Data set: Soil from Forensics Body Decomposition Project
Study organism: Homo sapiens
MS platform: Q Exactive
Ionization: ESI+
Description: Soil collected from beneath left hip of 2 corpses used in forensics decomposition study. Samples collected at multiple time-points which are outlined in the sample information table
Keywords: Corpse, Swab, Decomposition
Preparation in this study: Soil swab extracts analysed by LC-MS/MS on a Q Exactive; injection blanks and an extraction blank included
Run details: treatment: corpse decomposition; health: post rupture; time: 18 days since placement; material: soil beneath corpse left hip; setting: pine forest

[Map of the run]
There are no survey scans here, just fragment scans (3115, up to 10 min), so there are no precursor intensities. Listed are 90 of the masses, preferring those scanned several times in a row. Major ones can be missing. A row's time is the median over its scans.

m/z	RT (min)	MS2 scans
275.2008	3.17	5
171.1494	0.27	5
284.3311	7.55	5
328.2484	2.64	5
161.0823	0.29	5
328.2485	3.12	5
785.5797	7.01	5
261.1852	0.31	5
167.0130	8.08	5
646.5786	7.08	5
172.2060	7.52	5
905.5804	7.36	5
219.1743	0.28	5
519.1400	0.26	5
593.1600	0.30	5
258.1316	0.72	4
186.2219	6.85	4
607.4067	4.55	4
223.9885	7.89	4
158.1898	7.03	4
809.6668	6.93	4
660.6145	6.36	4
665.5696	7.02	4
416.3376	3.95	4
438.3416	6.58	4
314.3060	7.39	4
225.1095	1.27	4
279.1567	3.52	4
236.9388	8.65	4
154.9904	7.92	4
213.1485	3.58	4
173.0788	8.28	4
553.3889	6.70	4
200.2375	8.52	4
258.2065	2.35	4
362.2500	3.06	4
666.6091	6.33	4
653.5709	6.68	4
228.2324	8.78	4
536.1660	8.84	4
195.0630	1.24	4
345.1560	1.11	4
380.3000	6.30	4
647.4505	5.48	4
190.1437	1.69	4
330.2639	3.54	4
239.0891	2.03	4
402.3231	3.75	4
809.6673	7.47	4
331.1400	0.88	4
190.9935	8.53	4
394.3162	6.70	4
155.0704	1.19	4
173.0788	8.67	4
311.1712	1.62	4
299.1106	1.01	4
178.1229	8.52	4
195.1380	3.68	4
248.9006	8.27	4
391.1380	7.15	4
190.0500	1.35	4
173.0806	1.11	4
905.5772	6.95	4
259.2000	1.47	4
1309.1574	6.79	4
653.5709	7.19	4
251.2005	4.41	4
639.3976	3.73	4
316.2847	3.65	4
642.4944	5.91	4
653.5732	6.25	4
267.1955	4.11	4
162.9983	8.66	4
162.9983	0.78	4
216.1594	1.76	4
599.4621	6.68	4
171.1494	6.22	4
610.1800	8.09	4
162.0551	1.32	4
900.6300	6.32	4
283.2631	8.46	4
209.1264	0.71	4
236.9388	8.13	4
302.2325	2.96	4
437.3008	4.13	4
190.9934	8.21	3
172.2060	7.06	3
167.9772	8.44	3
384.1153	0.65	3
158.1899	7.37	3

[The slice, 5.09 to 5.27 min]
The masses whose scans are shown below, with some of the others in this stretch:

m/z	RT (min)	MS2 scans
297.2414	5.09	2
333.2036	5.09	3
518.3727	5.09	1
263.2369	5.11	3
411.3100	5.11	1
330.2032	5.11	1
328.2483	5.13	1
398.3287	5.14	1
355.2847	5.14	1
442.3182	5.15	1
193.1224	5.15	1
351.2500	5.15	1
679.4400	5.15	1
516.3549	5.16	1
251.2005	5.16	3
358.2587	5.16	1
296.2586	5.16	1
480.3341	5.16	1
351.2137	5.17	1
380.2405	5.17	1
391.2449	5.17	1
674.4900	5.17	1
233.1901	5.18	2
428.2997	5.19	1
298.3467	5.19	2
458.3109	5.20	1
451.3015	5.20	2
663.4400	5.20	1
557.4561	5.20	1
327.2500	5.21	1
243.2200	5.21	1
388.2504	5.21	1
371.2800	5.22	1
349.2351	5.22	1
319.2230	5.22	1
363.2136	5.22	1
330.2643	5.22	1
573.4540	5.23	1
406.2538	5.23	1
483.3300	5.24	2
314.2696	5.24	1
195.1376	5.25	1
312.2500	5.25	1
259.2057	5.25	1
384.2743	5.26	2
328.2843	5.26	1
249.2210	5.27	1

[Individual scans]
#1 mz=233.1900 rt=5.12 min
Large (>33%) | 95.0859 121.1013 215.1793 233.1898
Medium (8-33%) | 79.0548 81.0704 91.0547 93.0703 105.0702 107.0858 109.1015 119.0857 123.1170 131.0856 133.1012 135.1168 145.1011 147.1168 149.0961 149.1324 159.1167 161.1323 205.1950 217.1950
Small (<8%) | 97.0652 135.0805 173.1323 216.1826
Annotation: The ion is C16H25O+.
Assigned peaks:
- 233.1898 precursor
- 215.1793 C16H23+ (loss of H2O)
- 205.1950 C15H25+ (loss of CO)
- 173.1323 C13H17+ (loss of C3H8O)
- 161.1323 C12H17+ (loss of C4H8O)
- 159.1167 C12H15+ (loss of C4H10O)
- 149.1324 C11H17+ (loss of C5H8O)
- 149.0961 C10H13O+ (loss of C6H12)
- 147.1168 C11H15+ (loss of C5H10O)
- 145.1011 C11H13+ (loss of C5H12O)
- 135.0805 C9H11O+ (loss of C7H14)
- 131.0856 C10H11+
- 123.1170 C9H15+
- 119.0857 C9H11+
- 109.1015 C8H13+
- 107.0858 C8H11+
- 105.0702 C8H9+
- 97.0652 C6H9O+
- 95.0859 C7H11+
- 93.0703 C7H9+
- 91.0547 C7H7+
- 81.0704 C6H9+
- 79.0548 C6H7+

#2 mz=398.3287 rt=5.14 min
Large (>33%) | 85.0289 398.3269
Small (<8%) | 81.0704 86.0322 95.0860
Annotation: Ion formula probably C23H44NO4+.
Assigned peaks:
- 398.3269 precursor
- 95.0860 C7H11+
- 85.0289 C4H5O2+
- 81.0704 C6H9+

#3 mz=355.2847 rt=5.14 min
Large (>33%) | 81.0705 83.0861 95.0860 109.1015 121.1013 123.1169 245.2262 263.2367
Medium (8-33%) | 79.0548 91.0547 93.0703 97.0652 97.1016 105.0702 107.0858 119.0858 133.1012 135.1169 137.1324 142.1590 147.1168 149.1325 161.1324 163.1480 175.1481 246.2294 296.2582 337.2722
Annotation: Likely formula C21H38O4 ([M+H]+, ion C21H39O4+).
Assigned peaks:
- 263.2367 C18H31O+ (loss of C3H8O3)
- 245.2262 C18H29+
- 175.1481 C13H19+
- 163.1480 C12H19+
- 161.1324 C12H17+
- 149.1325 C11H17+
- 147.1168 C11H15+
- 137.1324 C10H17+
- 123.1169 C9H15+
- 119.0858 C9H11+
- 109.1015 C8H13+
- 107.0858 C8H11+
- 105.0702 C8H9+
- 97.1016 C7H13+
- 97.0652 C6H9O+
- 95.0860 C7H11+
- 93.0703 C7H9+
- 91.0547 C7H7+
- 83.0861 C6H11+
- 81.0705 C6H9+
- 79.0548 C6H7+

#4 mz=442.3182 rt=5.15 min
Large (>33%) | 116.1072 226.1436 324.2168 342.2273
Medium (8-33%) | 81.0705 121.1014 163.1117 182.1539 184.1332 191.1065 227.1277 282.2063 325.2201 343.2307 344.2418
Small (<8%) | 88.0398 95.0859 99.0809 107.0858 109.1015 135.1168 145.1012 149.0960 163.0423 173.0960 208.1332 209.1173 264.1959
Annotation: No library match. Formula: undetermined. By mass alone: 145.1012 C11H13+, 116.1072 C6H14NO+, 109.1015 C8H13+, 107.0858 C8H11+, 99.0809 C6H11O+, 95.0859 C7H11+, 88.0398 C3H6NO2+, 81.0705 C6H9+.

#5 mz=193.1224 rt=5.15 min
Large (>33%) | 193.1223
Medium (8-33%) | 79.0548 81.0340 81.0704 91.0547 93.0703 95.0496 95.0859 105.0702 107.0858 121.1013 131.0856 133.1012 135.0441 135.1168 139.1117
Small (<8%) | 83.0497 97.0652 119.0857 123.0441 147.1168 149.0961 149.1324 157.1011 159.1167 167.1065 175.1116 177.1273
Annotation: The ion is C12H17O2+.
Assigned peaks:
- 193.1223 precursor
- 175.1116 C12H15O+ (loss of H2O)
- 167.1065 C10H15O2+ (loss of C2H2)
- 157.1011 C12H13+ (loss of 2 H2O)
- 149.1324 C11H17+ (loss of CO2)
- 149.0961 C10H13O+ (loss of C2H4O)
- 147.1168 C11H15+ (loss of CH2O2)
- 139.1117 C9H15O+ (loss of C3H2O)
- 135.0441 C8H7O2+ (loss of C4H10)
- 131.0856 C10H11+ (loss of C2H6O2)
- 123.0441 C7H7O2+ (loss of C5H10)
- 119.0857 C9H11+ (loss of C3H6O2)
- 107.0858 C8H11+ (loss of C4H6O2)
- 105.0702 C8H9+ (loss of C4H8O2)
- 97.0652 C6H9O+ (loss of C6H8O)
- 95.0859 C7H11+ (loss of C5H6O2)
- 95.0496 C6H7O+ (loss of C6H10O)
- 93.0703 C7H9+
- 91.0547 C7H7+
- 83.0497 C5H7O+
- 81.0704 C6H9+
- 81.0340 C5H5O+
- 79.0548 C6H7+

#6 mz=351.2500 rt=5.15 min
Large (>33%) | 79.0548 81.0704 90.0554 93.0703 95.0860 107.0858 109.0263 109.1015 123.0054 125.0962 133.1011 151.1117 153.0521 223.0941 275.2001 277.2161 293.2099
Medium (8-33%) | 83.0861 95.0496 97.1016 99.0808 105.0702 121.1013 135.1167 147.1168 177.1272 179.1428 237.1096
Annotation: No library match. Formula: undetermined. By mass alone: 147.1168 C11H15+, 109.1015 C8H13+, 107.0858 C8H11+, 105.0702 C8H9+, 99.0808 C6H11O+, 97.1016 C7H13+, 95.0860 C7H11+, 95.0496 C6H7O+, 93.0703 C7H9+, 90.0554 C3H8NO2+, 83.0861 C6H11+, 81.0704 C6H9+, 79.0548 C6H7+.

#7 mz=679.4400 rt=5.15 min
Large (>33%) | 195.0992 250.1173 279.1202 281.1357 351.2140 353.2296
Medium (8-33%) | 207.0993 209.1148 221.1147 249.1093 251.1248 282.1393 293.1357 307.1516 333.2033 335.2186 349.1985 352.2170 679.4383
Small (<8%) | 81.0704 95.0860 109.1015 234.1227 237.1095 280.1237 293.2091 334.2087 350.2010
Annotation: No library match. Tentative formulas, best first: C36H64NaO10+ 0.24. By mass alone: 109.1015 C8H13+, 95.0860 C7H11+, 81.0704 C6H9+.

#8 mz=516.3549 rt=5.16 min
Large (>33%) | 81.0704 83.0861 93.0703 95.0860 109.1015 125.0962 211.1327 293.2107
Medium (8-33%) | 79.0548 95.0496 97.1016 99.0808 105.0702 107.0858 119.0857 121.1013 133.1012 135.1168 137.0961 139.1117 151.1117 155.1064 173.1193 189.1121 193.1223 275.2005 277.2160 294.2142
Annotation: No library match. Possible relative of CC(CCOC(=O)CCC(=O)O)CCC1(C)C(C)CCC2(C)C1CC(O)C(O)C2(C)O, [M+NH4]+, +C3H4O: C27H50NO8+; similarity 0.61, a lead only. Tentative formulas, best first: C27H50NO8+ 0.25. By mass alone: 139.1117 C9H15O+, 137.0961 C9H13O+, 119.0857 C9H11+, 109.1015 C8H13+, 107.0858 C8H11+, 105.0702 C8H9+, 99.0808 C6H11O+, 97.1016 C7H13+, 95.0860 C7H11+, 95.0496 C6H7O+, 93.0703 C7H9+, 83.0861 C6H11+, 81.0704 C6H9+, 79.0548 C6H7+.

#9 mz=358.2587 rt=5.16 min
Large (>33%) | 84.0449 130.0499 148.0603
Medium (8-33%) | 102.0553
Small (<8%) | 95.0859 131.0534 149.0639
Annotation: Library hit: CCCCCCCCCCCCCC(=O)NC(CCC(=O)O)C(=O)O; C19H35NO5; [M+H]+. The spectrum does not place double bonds or branches.
Assigned peaks:
- 148.0603 C5H10NO4+
- 130.0499 C5H8NO3+
- 102.0553 C4H8NO2+
- 95.0859 C7H11+
- 84.0449 C4H6NO+

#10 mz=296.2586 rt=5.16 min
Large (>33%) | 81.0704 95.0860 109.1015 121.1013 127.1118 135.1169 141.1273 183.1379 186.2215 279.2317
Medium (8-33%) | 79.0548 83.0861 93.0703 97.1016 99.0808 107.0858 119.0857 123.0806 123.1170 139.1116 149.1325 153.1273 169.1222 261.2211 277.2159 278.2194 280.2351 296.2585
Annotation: The ion is C18H34NO2+.
Assigned peaks:
- 296.2585 precursor
- 279.2317 C18H31O2+ (loss of NH3)
- 261.2211 C18H29O+ (loss of H2O + NH3)
- 186.2215 C12H28N+
- 183.1379 C11H19O2+
- 169.1222 C10H17O2+
- 153.1273 C10H17O+
- 149.1325 C11H17+
- 141.1273 C9H17O+
- 139.1116 C9H15O+
- 127.1118 C8H15O+
- 123.1170 C9H15+
- 123.0806 C8H11O+
- 119.0857 C9H11+
- 109.1015 C8H13+
- 107.0858 C8H11+
- 99.0808 C6H11O+
- 97.1016 C7H13+
- 95.0860 C7H11+
- 93.0703 C7H9+
- 83.0861 C6H11+
- 81.0704 C6H9+
- 79.0548 C6H7+

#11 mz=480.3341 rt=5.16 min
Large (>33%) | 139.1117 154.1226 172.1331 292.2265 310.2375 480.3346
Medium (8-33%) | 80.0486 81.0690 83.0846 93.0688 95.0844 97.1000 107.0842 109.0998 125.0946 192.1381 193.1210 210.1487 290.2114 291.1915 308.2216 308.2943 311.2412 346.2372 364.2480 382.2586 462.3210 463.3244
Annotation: Ion formula probably C27H46NO6+.
Assigned peaks:
- 480.3346 precursor
- 462.3210 C27H44NO5+ (loss of H2O)
- 382.2586 C21H36NO5+ (loss of C6H10O)
- 364.2480 C21H34NO4+
- 346.2372 C21H32NO3+
- 310.2375 C18H32NO3+
- 308.2943 C20H38NO+
- 308.2216 C18H30NO3+
- 292.2265 C18H30NO2+
- 290.2114 C18H28NO2+
- 210.1487 C12H20NO2+
- 192.1381 C12H18NO+
- 172.1331 C9H18NO2+
- 154.1226 C9H16NO+
- 139.1117 C9H15O+
- 80.0486 C5H6N+

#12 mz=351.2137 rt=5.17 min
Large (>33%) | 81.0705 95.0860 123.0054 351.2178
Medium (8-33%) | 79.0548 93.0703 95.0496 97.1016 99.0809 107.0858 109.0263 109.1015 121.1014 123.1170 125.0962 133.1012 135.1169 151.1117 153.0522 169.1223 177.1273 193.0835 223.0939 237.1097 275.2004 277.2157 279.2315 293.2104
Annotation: Ion formula probably C20H31O5+.
Assigned peaks:
- 351.2178 precursor
- 279.2315 C18H31O2+ (loss of C2O3)
- 277.2157 C18H29O2+ (loss of C2H2O3)
- 275.2004 C18H27O2+ (loss of C2H4O3)
- 177.1273 C12H17O+
- 169.1223 C10H17O2+
- 151.1117 C10H15O+
- 123.1170 C9H15+
- 109.1015 C8H13+
- 107.0858 C8H11+
- 99.0809 C6H11O+
- 97.1016 C7H13+
- 95.0860 C7H11+
- 95.0496 C6H7O+
- 93.0703 C7H9+
- 81.0705 C6H9+
- 79.0548 C6H7+

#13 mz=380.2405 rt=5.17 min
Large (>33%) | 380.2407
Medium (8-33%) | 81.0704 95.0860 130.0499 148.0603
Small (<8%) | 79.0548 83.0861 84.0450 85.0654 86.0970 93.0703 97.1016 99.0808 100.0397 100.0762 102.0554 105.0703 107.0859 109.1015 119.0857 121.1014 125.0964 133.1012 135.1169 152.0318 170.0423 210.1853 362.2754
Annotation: Appears at about the same time as scan 9, and the two masses fit one molecule, C19H35NO5, as [M+H]+ there and [M+Na]+ here. Without that clue: Likely 2-(tetradecanoylamino)pentanedioic acid, CCCCCCCCCCCCCC(=O)NC(CCC(=O)O)C(=O)O or a close isomer (C19H35NO5, [M+Na]+). Likely class: Carboxylic acids and derivatives. This ion alone may not settle the call.
Assigned peaks:
- 380.2407 precursor
- 210.1853 C13H24NO+
- 170.0423 C5H9NNaO4+
- 152.0318 C5H7NNaO3+
- 148.0603 C5H10NO4+
- 130.0499 C5H8NO3+
- 119.0857 C9H11+
- 109.1015 C8H13+
- 107.0859 C8H11+
- 105.0703 C8H9+
- 102.0554 C4H8NO2+
- 100.0762 C5H10NO+
- 100.0397 C4H6NO2+
- 99.0808 C6H11O+
- 97.1016 C7H13+
- 95.0860 C7H11+
- 93.0703 C7H9+
- 86.0970 C5H12N+
- 85.0654 C5H9O+
- 84.0450 C4H6NO+
- 83.0861 C6H11+
- 81.0704 C6H9+
- 79.0548 C6H7+

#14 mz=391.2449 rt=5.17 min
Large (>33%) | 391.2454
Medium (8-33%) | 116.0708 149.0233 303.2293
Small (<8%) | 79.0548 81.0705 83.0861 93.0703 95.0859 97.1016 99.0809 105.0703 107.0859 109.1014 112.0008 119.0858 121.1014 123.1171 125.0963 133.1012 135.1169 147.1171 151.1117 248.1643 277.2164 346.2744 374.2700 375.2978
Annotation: Ion formula probably C21H36NaO5+. This scan alone may not settle the call.
Assigned peaks:
- 391.2454 precursor
- 303.2293 C18H32NaO2+ (loss of C3H4O3)
- 277.2164 C18H29O2+
- 151.1117 C10H15O+
- 149.0233 C8H5O3+
- 147.1171 C11H15+
- 123.1171 C9H15+
- 119.0858 C9H11+
- 109.1014 C8H13+
- 107.0859 C8H11+
- 105.0703 C8H9+
- 99.0809 C6H11O+
- 97.1016 C7H13+
- 95.0859 C7H11+
- 93.0703 C7H9+
- 83.0861 C6H11+
- 81.0705 C6H9+
- 79.0548 C6H7+

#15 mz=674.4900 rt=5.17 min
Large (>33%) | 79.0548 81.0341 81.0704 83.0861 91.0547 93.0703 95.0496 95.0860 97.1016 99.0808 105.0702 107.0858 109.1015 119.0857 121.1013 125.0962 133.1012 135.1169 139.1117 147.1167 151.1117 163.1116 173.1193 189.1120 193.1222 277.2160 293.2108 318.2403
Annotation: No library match. Tentative formulas, best first: C40H69NO5P+ 0.27. By mass alone: 147.1167 C11H15+, 139.1117 C9H15O+, 119.0857 C9H11+, 109.1015 C8H13+, 107.0858 C8H11+, 105.0702 C8H9+, 99.0808 C6H11O+, 97.1016 C7H13+, 95.0860 C7H11+, 95.0496 C6H7O+, 93.0703 C7H9+, 91.0547 C7H7+, 83.0861 C6H11+, 81.0704 C6H9+, 81.0341 C5H5O+, 79.0548 C6H7+.

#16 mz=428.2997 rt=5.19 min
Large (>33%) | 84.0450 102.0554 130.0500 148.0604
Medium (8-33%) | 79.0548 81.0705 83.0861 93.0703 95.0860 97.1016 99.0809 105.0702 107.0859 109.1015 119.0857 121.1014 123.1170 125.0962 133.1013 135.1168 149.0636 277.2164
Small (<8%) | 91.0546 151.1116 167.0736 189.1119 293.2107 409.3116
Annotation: Likely formula C23H41NO6 ([M+H]+, ion C23H42NO6+). Likely class: Carboxylic acids and derivatives.
Assigned peaks:
- 293.2107 C18H29O3+
- 277.2164 C18H29O2+
- 189.1119 C9H17O4+
- 151.1116 C10H15O+
- 148.0604 C5H10NO4+
- 130.0500 C5H8NO3+
- 123.1170 C9H15+
- 119.0857 C9H11+
- 109.1015 C8H13+
- 107.0859 C8H11+
- 105.0702 C8H9+
- 102.0554 C4H8NO2+
- 99.0809 C6H11O+
- 97.1016 C7H13+
- 95.0860 C7H11+
- 93.0703 C7H9+
- 91.0546 C7H7+
- 84.0450 C4H6NO+
- 83.0861 C6H11+
- 81.0705 C6H9+
- 79.0548 C6H7+

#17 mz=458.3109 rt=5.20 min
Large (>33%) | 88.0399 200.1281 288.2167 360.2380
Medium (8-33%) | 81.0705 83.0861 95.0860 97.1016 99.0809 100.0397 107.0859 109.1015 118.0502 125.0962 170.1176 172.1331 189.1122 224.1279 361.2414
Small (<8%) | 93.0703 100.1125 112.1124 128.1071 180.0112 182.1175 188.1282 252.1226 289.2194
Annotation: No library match. Tentative formulas, best first: C24H44NO7+ 0.80. Under C24H44NO7+: fragments: 360.2380 C18H34NO6+, 288.2167 C15H30NO4+, 224.1279 C12H18NO3+, 200.1281 C10H18NO3+, 189.1122 C9H17O4+, 188.1282 C9H18NO3+, 182.1175 C10H16NO2+, 172.1331 C9H18NO2+, 170.1176 C9H16NO2+, 109.1015 C8H13+, 107.0859 C8H11+, 99.0809 C6H11O+, 97.1016 C7H13+, 95.0860 C7H11+, 93.0703 C7H9+, 83.0861 C6H11+, 81.0705 C6H9+.

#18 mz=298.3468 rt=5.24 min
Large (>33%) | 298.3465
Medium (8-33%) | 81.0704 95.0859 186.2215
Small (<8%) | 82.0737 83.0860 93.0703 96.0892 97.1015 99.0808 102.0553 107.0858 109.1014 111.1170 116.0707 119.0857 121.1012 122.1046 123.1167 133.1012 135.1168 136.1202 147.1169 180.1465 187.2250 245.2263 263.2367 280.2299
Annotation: The ion is C20H44N+. This scan alone may not settle the call.

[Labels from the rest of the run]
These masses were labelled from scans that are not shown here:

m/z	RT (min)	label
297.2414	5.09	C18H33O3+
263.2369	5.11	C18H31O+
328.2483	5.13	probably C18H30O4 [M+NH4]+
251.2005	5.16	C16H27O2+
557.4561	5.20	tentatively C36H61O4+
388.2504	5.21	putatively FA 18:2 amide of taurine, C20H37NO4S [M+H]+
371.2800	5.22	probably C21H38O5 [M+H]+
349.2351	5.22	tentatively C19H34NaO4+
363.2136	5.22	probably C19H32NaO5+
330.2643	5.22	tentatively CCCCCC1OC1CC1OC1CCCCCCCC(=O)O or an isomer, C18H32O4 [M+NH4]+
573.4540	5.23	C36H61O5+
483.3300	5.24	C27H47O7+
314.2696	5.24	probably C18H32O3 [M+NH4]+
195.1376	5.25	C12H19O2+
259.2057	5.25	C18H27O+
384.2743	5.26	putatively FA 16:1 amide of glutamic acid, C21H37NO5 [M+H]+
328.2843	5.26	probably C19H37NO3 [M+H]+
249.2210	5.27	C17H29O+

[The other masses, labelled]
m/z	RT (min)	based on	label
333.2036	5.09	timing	probably [M+Na]+ of the molecule that gives 328.2483 (C18H30O4)
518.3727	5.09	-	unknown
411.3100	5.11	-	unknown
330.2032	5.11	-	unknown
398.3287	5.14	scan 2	tentatively C23H44NO4+
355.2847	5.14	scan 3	probably C21H38O4 [M+H]+
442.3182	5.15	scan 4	unknown
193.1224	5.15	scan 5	C12H17O2+
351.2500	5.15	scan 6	unknown
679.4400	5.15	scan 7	unknown
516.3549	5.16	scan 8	unknown
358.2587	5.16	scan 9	putatively CCCCCCCCCCCCCC(=O)NC(CCC(=O)O)C(=O)O or an isomer, C19H35NO5 [M+H]+
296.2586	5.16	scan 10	C18H34NO2+
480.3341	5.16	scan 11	tentatively C27H46NO6+
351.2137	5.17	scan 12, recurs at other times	tentatively C20H31O5+ (perhaps background, or a peak's tail)
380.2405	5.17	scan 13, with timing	likely 2-(tetradecanoylamino)pentanedioic acid or an isomer, C19H35NO5 [M+Na]+, though it may just be [M+Na]+ of the molecule that gives 358.2587 (putatively CCCCCCCCCCCCCC(=O)NC(CCC(=O)O)C(=O)O or an isomer)
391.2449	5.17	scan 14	tentatively C21H36NaO5+
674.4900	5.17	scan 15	unknown
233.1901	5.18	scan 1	C16H25O+
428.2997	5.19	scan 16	probably C23H41NO6 [M+H]+
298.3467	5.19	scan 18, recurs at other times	probably C20H44N+ (perhaps background, or a peak's tail)
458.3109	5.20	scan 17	unknown
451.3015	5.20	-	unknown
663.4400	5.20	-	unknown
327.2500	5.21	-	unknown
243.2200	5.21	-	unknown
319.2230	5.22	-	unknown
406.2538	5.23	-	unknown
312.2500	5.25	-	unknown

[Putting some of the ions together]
- At 5.13 min, 2 masses probably come from one molecule, C18H30O4: 328.2483 [M+NH4]+ and 333.2036 [M+Na]+.